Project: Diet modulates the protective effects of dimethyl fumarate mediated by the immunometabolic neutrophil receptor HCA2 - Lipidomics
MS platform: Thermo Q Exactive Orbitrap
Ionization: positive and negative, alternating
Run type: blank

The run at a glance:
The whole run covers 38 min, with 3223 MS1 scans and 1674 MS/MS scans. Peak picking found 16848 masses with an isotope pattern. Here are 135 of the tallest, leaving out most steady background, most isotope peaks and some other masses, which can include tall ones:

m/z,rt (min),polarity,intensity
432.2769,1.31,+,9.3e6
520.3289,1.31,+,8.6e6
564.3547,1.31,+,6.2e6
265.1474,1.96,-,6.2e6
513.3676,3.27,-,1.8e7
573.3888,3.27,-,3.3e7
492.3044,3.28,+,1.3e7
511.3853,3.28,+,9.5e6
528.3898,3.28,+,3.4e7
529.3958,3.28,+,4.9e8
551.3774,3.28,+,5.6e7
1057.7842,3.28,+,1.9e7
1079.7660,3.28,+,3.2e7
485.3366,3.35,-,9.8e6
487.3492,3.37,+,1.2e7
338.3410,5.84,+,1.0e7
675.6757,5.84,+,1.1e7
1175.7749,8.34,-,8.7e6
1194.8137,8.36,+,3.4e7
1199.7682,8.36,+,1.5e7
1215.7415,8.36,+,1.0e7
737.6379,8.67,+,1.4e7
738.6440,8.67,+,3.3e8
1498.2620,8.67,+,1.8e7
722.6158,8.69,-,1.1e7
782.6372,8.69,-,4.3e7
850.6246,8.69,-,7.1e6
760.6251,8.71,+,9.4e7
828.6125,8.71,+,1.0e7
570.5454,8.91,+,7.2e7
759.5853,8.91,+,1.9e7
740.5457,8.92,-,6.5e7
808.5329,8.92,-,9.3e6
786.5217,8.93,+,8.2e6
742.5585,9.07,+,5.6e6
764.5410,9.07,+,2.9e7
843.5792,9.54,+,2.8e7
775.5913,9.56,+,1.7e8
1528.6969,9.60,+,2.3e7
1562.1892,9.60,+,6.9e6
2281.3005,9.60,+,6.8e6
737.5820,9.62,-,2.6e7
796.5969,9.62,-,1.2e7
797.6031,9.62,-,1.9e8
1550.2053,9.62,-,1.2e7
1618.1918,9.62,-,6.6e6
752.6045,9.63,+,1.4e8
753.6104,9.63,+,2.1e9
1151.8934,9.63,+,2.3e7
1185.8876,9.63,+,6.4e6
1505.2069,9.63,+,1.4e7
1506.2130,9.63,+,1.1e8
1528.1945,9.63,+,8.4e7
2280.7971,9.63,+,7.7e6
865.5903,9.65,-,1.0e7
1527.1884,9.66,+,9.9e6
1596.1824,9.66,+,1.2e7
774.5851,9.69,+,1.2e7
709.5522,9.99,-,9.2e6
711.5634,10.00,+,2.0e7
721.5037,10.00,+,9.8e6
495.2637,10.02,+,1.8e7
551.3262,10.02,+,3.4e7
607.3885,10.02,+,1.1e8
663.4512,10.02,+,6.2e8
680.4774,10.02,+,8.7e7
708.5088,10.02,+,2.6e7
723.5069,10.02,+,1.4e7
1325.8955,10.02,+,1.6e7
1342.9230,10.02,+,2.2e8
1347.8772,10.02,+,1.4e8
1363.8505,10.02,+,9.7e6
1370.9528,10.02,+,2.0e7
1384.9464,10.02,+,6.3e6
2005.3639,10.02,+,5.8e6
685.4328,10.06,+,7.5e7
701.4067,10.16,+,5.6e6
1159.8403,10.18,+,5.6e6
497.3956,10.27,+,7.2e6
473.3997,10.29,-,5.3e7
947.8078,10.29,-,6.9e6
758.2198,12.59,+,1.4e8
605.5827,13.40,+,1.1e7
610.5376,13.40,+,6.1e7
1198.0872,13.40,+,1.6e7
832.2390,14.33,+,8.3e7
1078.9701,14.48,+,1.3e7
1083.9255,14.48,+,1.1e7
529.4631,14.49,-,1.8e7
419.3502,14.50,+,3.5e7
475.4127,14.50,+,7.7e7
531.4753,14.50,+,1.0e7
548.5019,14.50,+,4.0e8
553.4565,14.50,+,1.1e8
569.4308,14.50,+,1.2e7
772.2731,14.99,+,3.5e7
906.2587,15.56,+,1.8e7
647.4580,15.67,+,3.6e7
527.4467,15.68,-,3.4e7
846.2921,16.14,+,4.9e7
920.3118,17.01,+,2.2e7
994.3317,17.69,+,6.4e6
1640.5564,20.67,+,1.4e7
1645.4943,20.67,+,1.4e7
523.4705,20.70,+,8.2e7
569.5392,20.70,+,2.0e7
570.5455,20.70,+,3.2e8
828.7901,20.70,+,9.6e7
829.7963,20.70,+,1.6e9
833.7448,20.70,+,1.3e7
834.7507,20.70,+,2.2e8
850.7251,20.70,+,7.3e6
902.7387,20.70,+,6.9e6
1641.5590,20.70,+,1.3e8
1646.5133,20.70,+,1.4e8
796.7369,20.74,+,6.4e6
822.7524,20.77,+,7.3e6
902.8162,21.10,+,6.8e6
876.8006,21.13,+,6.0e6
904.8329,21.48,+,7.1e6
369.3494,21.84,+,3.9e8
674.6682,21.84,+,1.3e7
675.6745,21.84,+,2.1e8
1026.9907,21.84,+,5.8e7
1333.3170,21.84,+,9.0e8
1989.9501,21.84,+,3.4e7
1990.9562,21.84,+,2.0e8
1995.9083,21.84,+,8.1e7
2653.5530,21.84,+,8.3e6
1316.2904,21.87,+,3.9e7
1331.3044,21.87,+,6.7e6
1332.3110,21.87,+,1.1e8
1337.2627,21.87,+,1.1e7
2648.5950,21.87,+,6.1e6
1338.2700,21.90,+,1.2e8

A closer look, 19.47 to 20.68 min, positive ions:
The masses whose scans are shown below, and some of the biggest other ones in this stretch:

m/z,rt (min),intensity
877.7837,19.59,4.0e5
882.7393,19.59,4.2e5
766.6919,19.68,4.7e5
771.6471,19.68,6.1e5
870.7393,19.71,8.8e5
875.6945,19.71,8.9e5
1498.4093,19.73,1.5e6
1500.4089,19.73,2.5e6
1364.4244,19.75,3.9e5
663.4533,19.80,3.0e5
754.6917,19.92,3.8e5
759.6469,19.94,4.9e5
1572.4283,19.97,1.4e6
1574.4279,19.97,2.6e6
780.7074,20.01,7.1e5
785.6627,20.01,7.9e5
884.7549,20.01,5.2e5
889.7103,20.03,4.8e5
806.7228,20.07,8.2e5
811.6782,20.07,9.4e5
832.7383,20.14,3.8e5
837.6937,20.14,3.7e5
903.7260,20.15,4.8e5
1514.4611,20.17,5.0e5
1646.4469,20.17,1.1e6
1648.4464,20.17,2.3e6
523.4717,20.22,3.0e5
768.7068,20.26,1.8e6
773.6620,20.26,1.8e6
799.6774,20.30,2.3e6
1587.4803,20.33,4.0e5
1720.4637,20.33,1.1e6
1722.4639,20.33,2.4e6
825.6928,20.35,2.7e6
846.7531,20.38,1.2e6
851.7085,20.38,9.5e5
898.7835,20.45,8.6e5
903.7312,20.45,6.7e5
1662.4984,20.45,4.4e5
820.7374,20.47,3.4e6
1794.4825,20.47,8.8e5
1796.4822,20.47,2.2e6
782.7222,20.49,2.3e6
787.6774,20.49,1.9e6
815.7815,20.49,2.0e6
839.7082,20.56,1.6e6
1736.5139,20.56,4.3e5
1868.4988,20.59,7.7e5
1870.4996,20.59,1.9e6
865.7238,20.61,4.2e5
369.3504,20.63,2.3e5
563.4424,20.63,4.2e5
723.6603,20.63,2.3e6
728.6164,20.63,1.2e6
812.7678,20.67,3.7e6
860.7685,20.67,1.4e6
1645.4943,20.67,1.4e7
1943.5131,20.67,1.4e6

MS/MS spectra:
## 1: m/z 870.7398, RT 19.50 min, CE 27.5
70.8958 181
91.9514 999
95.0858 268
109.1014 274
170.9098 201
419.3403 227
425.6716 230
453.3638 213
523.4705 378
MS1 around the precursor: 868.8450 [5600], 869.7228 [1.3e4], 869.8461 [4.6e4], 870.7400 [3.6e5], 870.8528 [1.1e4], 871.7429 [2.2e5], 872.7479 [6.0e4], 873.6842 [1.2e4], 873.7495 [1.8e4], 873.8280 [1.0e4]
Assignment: No annotation.

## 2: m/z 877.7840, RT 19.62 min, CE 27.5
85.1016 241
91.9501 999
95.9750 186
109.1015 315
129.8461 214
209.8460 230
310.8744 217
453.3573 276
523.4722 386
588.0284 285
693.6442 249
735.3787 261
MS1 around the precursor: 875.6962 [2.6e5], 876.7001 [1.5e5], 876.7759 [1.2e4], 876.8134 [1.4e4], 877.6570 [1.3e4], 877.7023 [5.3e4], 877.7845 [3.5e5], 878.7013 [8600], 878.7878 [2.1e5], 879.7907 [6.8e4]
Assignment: Unknown.

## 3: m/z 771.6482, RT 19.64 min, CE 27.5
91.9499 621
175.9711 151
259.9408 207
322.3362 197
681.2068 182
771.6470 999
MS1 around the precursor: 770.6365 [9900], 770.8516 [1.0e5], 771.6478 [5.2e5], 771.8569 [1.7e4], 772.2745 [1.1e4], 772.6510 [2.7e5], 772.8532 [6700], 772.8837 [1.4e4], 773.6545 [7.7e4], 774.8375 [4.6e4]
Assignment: Ion formula C47H88NaO6+; adduct and structure open. This ion alone may not settle the call. Some main peaks are unassigned, so the spectrum may be mixed.

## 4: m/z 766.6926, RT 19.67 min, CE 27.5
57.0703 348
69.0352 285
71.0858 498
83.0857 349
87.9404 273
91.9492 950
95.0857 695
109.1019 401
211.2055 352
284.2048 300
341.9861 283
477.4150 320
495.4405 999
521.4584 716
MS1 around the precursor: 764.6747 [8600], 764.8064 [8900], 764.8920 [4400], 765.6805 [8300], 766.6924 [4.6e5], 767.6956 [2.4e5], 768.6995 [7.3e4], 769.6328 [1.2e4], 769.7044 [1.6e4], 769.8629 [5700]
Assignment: Level 3: TG 44:1 | C47H88O6 | [M+NH4]+.
Peak formulas, by exact mass: 57.0703 C4H9+; 71.0858 C5H11+; 83.0857 C6H11+; 95.0857 C7H11+; 109.1019 C8H13+; 211.2055 C14H27O+; 477.4150 C27H57O6+; 495.4405 C31H59O4+; 521.4584 C33H61O4+

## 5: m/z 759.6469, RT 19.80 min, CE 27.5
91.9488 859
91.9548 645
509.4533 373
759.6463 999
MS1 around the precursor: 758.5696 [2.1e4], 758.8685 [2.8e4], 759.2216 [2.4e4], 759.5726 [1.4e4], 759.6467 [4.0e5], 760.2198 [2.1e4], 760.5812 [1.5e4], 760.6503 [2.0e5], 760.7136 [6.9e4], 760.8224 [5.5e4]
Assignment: Ion formula C46H88NaO6+; adduct and structure open. This ion alone may not settle the call. Some main peaks are unassigned, so the spectrum may be mixed.

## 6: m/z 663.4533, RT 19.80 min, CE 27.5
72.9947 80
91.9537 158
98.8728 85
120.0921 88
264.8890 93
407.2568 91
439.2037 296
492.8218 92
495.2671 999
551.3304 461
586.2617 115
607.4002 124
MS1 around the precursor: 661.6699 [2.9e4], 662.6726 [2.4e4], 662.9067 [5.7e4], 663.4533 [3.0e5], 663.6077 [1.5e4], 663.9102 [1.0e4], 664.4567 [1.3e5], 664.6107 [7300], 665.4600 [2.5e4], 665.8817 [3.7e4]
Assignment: Tentatively Tris(2,4-di-tert-butylphenyl)phosphate, CC(C)(C)c1ccc(OP(=O)(Oc2ccc(C(C)(C)C)cc2C(C)(C)C)Oc2ccc(C(C)(C)C)cc2C(C)(C)C)c(C(C)(C)C)c1 (C42H63O4P, [M+H]+). A better scan would help confirm this.
Chance of each structure for C42H63O4P [M+H]+: Tris(2,4-di-tert-butylphenyl)phosphate, CC(C)(C)c1ccc(OP(=O)(Oc2ccc(C(C)(C)C)cc2C(C)(C)C)Oc2ccc(C(C)(C)C)cc2C(C)(C)C)c(C(C)(C)C)c1: 0.64; tris(3,5-ditert-butylphenyl) phosphate, CC(C)(C)c1cc(OP(=O)(Oc2cc(C(C)(C)C)cc(C(C)(C)C)c2)Oc2cc(C(C)(C)C)cc(C(C)(C)C)c2)cc(C(C)(C)C)c1: 0.06; not listed: 0.30
Peak formulas, by exact mass: 439.2037 C26H32O4P+; 495.2671 C30H40O4P+; 551.3304 C34H48O4P+

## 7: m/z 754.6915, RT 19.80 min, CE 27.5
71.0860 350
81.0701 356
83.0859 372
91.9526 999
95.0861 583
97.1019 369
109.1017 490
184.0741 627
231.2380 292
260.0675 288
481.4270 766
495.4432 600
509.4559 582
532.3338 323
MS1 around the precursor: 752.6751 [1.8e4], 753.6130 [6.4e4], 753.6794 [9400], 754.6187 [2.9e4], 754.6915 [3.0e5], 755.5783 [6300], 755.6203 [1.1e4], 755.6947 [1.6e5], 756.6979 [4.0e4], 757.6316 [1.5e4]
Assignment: Lipid: TG 43:0 (C46H88O6, [M+NH4]+). Only the total of carbons and double bonds is known.
Peak formulas, by exact mass: 71.0860 C5H11+; 81.0701 C6H9+; 83.0859 C6H11+; 95.0861 C7H11+; 97.1019 C7H13+; 109.1017 C8H13+; 481.4270 C30H57O4+; 495.4432 C31H59O4+; 509.4559 C32H61O4+

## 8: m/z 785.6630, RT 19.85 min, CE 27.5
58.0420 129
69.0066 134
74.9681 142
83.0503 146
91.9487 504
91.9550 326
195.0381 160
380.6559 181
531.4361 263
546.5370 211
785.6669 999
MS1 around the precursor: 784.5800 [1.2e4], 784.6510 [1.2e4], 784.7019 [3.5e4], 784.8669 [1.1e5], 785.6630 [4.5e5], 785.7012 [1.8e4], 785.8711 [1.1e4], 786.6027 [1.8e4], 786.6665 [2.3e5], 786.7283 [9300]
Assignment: Tentative composition C48H90NaO6+. This ion alone may not settle the call.

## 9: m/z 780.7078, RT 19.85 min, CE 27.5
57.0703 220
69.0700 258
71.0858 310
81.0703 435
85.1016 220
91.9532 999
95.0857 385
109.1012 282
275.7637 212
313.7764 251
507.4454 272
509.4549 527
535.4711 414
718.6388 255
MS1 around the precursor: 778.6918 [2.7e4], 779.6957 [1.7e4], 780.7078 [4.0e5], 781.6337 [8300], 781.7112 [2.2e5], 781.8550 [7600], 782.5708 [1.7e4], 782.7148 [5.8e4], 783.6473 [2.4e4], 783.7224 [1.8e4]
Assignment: Tentative composition C48H94NO6+.
Peak formulas, by exact mass: 57.0703 C4H9+; 69.0700 C5H9+; 71.0858 C5H11+; 81.0703 C6H9+; 85.1016 C6H13+; 95.0857 C7H11+; 109.1012 C8H13+; 507.4454 C32H59O4+; 509.4549 C32H61O4+; 535.4711 C34H63O4+; 718.6388 C45H84NO5+

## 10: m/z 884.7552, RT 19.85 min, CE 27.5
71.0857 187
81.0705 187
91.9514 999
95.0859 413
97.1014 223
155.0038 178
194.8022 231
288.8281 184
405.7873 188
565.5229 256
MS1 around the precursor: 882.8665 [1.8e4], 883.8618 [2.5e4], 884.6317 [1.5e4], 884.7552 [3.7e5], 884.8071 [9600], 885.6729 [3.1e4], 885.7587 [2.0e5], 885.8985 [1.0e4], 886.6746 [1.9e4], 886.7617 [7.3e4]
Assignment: No confident match or formula.

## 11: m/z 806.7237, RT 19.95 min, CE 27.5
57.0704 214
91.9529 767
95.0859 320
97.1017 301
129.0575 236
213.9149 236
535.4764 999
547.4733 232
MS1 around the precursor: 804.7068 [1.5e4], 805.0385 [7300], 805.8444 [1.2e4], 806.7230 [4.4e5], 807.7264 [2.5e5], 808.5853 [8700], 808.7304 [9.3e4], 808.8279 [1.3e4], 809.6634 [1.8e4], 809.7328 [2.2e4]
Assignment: Tentative composition C50H96NO6+. Class: Glycerolipids.
Peak formulas, by exact mass: 57.0704 C4H9+; 95.0859 C7H11+; 97.1017 C7H13+; 535.4764 C34H63O4+; 547.4733 C35H63O4+

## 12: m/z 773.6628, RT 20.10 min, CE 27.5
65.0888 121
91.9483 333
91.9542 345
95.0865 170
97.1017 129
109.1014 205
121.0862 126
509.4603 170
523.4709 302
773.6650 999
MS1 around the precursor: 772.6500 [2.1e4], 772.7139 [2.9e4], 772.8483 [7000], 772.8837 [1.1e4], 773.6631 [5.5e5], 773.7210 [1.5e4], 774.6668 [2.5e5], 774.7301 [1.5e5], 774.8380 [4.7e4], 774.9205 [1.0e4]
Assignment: Ion formula C47H90NaO6+; adduct and structure open. Class: Glycerolipids. This ion alone may not settle the call.
Peak formulas, by exact mass: 95.0865 C7H11+; 97.1017 C7H13+; 109.1014 C8H13+; 121.0862 C5H13O3+; 509.4603 C32H61O4+; 773.6650 precursor

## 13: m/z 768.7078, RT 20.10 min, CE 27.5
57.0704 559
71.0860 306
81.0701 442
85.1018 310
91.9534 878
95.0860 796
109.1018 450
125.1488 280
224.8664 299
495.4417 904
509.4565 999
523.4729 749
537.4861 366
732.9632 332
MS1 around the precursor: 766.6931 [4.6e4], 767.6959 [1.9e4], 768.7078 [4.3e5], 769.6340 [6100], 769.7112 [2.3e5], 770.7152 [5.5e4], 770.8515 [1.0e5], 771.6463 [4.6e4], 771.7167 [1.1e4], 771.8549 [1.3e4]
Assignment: Level 3: TG 44:0 | C47H90O6 | [M+NH4]+. Sum composition; the individual chains are not resolved.
Peak formulas, by exact mass: 57.0704 C4H9+; 71.0860 C5H11+; 81.0701 C6H9+; 85.1018 C6H13+; 95.0860 C7H11+; 109.1018 C8H13+; 495.4417 C31H59O4+; 509.4565 C32H61O4+; 523.4729 C33H63O4+; 537.4861 C34H65O4+

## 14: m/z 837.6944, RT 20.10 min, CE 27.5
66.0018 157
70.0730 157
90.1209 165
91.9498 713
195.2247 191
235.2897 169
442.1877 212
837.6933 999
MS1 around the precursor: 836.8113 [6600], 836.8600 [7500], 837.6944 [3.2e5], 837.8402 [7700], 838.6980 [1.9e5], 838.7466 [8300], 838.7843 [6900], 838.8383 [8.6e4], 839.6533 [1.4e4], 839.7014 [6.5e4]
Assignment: Tentative composition C52H94NaO6+. This ion alone may not settle the call. Some main peaks are unassigned, so the spectrum may be mixed.

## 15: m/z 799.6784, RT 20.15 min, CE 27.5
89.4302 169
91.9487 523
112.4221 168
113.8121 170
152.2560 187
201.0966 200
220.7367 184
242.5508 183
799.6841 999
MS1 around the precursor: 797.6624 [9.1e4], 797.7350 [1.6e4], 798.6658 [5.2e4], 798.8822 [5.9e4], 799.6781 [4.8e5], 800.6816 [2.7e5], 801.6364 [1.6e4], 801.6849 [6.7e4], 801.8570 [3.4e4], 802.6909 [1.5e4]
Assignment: Ion formula C49H92NaO6+; adduct and structure open. This ion alone may not settle the call. Some main peaks are unassigned, so the spectrum may be mixed.

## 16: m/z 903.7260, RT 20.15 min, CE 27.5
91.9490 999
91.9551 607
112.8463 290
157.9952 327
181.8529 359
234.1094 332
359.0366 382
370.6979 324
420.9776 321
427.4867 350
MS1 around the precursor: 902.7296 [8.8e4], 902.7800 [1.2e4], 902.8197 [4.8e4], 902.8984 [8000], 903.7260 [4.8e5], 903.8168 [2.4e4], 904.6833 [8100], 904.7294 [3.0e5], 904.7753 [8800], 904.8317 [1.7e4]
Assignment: Tentative composition C57H98NaO6+. What was isolated is the M+2 isotope of that ion.

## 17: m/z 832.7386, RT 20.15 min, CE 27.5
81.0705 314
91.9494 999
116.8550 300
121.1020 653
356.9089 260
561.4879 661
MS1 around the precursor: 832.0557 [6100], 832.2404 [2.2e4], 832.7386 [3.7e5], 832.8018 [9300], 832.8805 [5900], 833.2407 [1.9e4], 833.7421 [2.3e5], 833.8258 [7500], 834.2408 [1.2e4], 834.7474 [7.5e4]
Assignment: Tentative composition C52H98NO6+. Class: Glycerolipids.
Peak formulas, by exact mass: 81.0705 C6H9+; 121.1020 C9H13+; 561.4879 C36H65O4+

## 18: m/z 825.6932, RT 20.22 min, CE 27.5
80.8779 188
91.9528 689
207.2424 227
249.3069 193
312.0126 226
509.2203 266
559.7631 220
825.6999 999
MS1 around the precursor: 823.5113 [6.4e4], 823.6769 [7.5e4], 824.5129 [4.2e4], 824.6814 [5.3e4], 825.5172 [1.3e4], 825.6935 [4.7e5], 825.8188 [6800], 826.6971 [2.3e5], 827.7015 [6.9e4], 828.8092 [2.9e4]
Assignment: Ion formula C51H94NaO6+; adduct and structure open. A better scan would help confirm this. Some main peaks are unassigned, so the spectrum may be mixed.

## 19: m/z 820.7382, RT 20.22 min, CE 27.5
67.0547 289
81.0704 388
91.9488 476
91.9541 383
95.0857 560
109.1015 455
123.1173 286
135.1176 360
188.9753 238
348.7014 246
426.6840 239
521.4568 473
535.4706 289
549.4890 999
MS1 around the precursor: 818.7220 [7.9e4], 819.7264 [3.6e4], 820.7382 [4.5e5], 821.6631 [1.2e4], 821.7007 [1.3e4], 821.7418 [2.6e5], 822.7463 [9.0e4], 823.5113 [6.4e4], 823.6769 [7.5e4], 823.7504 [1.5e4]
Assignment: C51H98NO6+; most likely C51H94O6 as [M+NH4]+. No structure assigned. Class: Glycerolipids.
Peak formulas, by exact mass: 67.0547 C5H7+; 81.0704 C6H9+; 95.0857 C7H11+; 109.1015 C8H13+; 123.1173 C9H15+; 135.1176 C10H15+; 521.4568 C33H61O4+; 535.4706 C34H63O4+; 549.4890 C35H65O4+

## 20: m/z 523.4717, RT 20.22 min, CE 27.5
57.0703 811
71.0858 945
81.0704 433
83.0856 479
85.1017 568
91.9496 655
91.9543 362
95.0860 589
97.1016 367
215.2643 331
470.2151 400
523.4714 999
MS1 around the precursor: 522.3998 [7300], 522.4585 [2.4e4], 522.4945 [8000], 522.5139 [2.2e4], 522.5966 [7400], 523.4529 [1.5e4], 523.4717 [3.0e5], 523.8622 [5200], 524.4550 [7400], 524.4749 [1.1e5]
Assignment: Tentative composition C33H63O4+.
Peak formulas, by exact mass: 57.0703 C4H9+; 71.0858 C5H11+; 81.0704 C6H9+; 83.0856 C6H11+; 85.1017 C6H13+; 95.0860 C7H11+; 97.1016 C7H13+; 523.4714 precursor

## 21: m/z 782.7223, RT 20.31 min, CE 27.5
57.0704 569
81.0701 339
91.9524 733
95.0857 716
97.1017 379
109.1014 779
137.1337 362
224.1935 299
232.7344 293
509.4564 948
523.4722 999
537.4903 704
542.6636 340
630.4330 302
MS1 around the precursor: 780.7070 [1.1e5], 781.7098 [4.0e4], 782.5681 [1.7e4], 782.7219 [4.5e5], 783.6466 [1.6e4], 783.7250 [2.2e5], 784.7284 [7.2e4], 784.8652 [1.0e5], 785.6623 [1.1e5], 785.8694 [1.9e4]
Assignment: Lipid: TG 45:0 (C48H92O6, [M+NH4]+). Only the total of carbons and double bonds is known.
Peak formulas, by exact mass: 57.0704 C4H9+; 81.0701 C6H9+; 95.0857 C7H11+; 97.1017 C7H13+; 109.1014 C8H13+; 137.1337 C10H17+; 509.4564 C32H61O4+; 523.4722 C33H63O4+; 537.4903 C34H65O4+

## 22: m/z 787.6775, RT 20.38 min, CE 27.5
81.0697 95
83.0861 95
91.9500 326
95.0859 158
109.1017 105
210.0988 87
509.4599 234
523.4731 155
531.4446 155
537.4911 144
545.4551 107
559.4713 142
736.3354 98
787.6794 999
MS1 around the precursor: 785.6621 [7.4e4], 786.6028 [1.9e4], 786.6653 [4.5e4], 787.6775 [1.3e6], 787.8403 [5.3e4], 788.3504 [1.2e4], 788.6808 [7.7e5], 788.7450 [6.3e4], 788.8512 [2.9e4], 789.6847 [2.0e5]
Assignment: Appears at about the same time as scan 21, and the two masses fit one molecule, C48H92O6, as [M+NH4]+ there and [M+Na]+ here. That would make the ion C48H92NaO6+.
Peak formulas, by exact mass: 81.0697 C6H9+; 83.0861 C6H11+; 95.0859 C7H11+; 109.1017 C8H13+; 531.4446 C32H60NaO4+; 545.4551 C33H62NaO4+; 559.4713 C34H64NaO4+; 787.6794 precursor

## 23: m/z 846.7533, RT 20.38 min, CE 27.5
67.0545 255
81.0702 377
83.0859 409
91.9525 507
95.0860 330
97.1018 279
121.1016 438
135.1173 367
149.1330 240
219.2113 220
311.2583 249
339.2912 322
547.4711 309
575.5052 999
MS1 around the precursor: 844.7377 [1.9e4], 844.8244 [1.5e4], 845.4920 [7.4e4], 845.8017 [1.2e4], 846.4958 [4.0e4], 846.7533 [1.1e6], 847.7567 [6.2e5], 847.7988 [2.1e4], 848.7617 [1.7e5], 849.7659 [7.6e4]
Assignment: Lipid: TG 50:3 (C53H96O6, [M+NH4]+). Only the total of carbons and double bonds is known.
Peak formulas, by exact mass: 67.0545 C5H7+; 81.0702 C6H9+; 83.0859 C6H11+; 95.0860 C7H11+; 97.1018 C7H13+; 121.1016 C9H13+; 135.1173 C10H15+; 149.1330 C11H17+; 219.2113 C16H27+; 311.2583 C19H35O3+; 339.2912 C21H39O3+; 547.4711 C35H63O4+; 575.5052 C37H67O4+

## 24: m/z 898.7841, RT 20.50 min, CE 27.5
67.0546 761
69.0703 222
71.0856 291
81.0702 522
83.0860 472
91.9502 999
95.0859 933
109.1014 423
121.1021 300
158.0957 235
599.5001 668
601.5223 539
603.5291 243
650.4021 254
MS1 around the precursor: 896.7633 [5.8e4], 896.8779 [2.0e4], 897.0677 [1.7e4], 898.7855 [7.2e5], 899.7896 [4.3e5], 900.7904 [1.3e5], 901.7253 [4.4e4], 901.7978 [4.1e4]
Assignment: Ion formula C57H104NO6+; adduct and structure open.
Peak formulas, by exact mass: 67.0546 C5H7+; 69.0703 C5H9+; 71.0856 C5H11+; 81.0702 C6H9+; 83.0860 C6H11+; 95.0859 C7H11+; 109.1014 C8H13+; 121.1021 C9H13+; 601.5223 C39H69O4+

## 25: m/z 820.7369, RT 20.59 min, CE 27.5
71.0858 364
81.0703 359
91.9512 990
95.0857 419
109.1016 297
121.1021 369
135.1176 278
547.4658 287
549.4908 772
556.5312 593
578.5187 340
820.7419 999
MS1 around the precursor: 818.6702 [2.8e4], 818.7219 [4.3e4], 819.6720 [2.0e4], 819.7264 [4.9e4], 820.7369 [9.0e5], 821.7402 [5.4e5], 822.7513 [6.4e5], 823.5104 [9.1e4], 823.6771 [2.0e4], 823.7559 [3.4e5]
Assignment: Ion formula C51H98NO6+; adduct and structure open. Class: Glycerolipids.
Peak formulas, by exact mass: 71.0858 C5H11+; 81.0703 C6H9+; 95.0857 C7H11+; 109.1016 C8H13+; 121.1021 C9H13+; 135.1176 C10H15+; 549.4908 C35H65O4+; 556.5312 C34H70NO4+; 578.5187 C36H68NO4+; 820.7419 precursor

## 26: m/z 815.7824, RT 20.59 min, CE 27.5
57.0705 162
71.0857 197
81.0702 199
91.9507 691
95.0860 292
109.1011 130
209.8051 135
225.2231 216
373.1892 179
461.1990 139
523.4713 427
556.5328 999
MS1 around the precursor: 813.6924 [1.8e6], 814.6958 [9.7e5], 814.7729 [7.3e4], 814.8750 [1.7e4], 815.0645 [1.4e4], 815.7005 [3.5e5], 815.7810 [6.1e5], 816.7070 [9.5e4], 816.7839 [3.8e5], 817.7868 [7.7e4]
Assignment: Unassigned.

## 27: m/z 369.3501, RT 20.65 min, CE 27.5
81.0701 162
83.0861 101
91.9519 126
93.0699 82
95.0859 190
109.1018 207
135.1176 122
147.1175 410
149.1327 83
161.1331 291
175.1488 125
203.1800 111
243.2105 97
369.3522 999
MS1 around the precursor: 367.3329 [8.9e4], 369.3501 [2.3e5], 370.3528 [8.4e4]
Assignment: Ion formula C27H45+; adduct and structure open. Class: Steroids and steroid derivatives.
Peak formulas, by exact mass: 81.0701 C6H9+; 83.0861 C6H11+; 93.0699 C7H9+; 95.0859 C7H11+; 109.1018 C8H13+; 135.1176 C10H15+; 147.1175 C11H15+; 149.1327 C11H17+; 161.1331 C12H17+; 175.1488 C13H19+; 203.1800 C15H23+; 243.2105 C18H27+; 369.3522 precursor

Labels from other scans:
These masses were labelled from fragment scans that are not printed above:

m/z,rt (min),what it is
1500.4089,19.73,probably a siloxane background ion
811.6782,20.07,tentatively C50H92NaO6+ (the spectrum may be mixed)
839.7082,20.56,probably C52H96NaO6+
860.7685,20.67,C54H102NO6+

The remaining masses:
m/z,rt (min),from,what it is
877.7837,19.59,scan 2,not assigned
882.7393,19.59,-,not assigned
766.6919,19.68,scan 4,"TG 44:1, C47H88O6 [M+NH4]+"
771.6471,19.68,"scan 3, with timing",probably [M+Na]+ of the molecule that gives 766.6919 (TG 44:1)
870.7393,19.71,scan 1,not assigned
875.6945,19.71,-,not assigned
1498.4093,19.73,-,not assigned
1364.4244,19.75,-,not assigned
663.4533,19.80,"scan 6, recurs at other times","tentatively Tris(2,4-di-tert-butylphenyl)phosphate, C42H63O4P [M+H]+, usually a lab contaminant (perhaps background, or a peak's tail)"
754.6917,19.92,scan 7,"TG 43:0, C46H88O6 [M+NH4]+"
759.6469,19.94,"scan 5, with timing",probably [M+Na]+ of the molecule that gives 754.6917 (TG 43:0)
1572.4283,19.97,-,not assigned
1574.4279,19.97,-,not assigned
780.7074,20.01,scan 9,tentatively C48H94NO6+
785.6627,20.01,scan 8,tentatively C48H90NaO6+
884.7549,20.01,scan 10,not assigned
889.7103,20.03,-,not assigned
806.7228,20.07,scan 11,tentatively C50H96NO6+
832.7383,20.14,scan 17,tentatively C52H98NO6+
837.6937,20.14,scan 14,tentatively C52H94NaO6+ (the spectrum may be mixed)
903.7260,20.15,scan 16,perhaps an isotope peak of C57H98NaO6+
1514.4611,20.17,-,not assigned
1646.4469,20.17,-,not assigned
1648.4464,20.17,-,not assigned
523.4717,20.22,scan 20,tentatively C33H63O4+
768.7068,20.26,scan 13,"TG 44:0, C47H90O6 [M+NH4]+"
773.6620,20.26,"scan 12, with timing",probably [M+Na]+ of the molecule that gives 768.7068 (TG 44:0)
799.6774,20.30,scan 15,probably C49H92NaO6+ (the spectrum may be mixed)
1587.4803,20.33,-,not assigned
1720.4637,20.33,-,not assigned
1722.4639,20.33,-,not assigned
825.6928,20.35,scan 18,probably C51H94NaO6+ (the spectrum may be mixed)
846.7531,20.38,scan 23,"TG 50:3, C53H96O6 [M+NH4]+"
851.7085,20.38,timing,probably [M+Na]+ of the molecule that gives 846.7531 (TG 50:3)
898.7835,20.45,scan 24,C57H104NO6+
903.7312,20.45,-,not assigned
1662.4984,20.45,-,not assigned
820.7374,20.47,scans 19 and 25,probably C51H94O6 [M+NH4]+
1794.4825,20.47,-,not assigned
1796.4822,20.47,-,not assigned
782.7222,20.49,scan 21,"TG 45:0, C48H92O6 [M+NH4]+"
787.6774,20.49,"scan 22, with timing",probably [M+Na]+ of the molecule that gives 782.7222 (TG 45:0)
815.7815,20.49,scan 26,not assigned
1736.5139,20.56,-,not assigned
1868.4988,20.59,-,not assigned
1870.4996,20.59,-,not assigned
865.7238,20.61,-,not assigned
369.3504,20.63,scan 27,C27H45+
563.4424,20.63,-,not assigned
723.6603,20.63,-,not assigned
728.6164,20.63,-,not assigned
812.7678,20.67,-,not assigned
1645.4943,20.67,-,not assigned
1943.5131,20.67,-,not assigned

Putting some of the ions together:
- At 19.68 min, 2 masses probably come from one molecule, TG 44:1 (C47H88O6): 766.6919 [M+NH4]+ and 771.6471 [M+Na]+.
- At 19.92 min, 2 masses probably come from one molecule, TG 43:0 (C46H88O6): 754.6917 [M+NH4]+ and 759.6469 [M+Na]+.
- At 20.26 min, 2 masses probably come from one molecule, TG 44:0 (C47H90O6): 768.7068 [M+NH4]+ and 773.6620 [M+Na]+.
- At 20.38 min, 2 masses probably come from one molecule, TG 50:3 (C53H96O6): 846.7531 [M+NH4]+ and 851.7085 [M+Na]+.
- At 20.49 min, 2 masses probably come from one molecule, TG 45:0 (C48H92O6): 782.7222 [M+NH4]+ and 787.6774 [M+Na]+.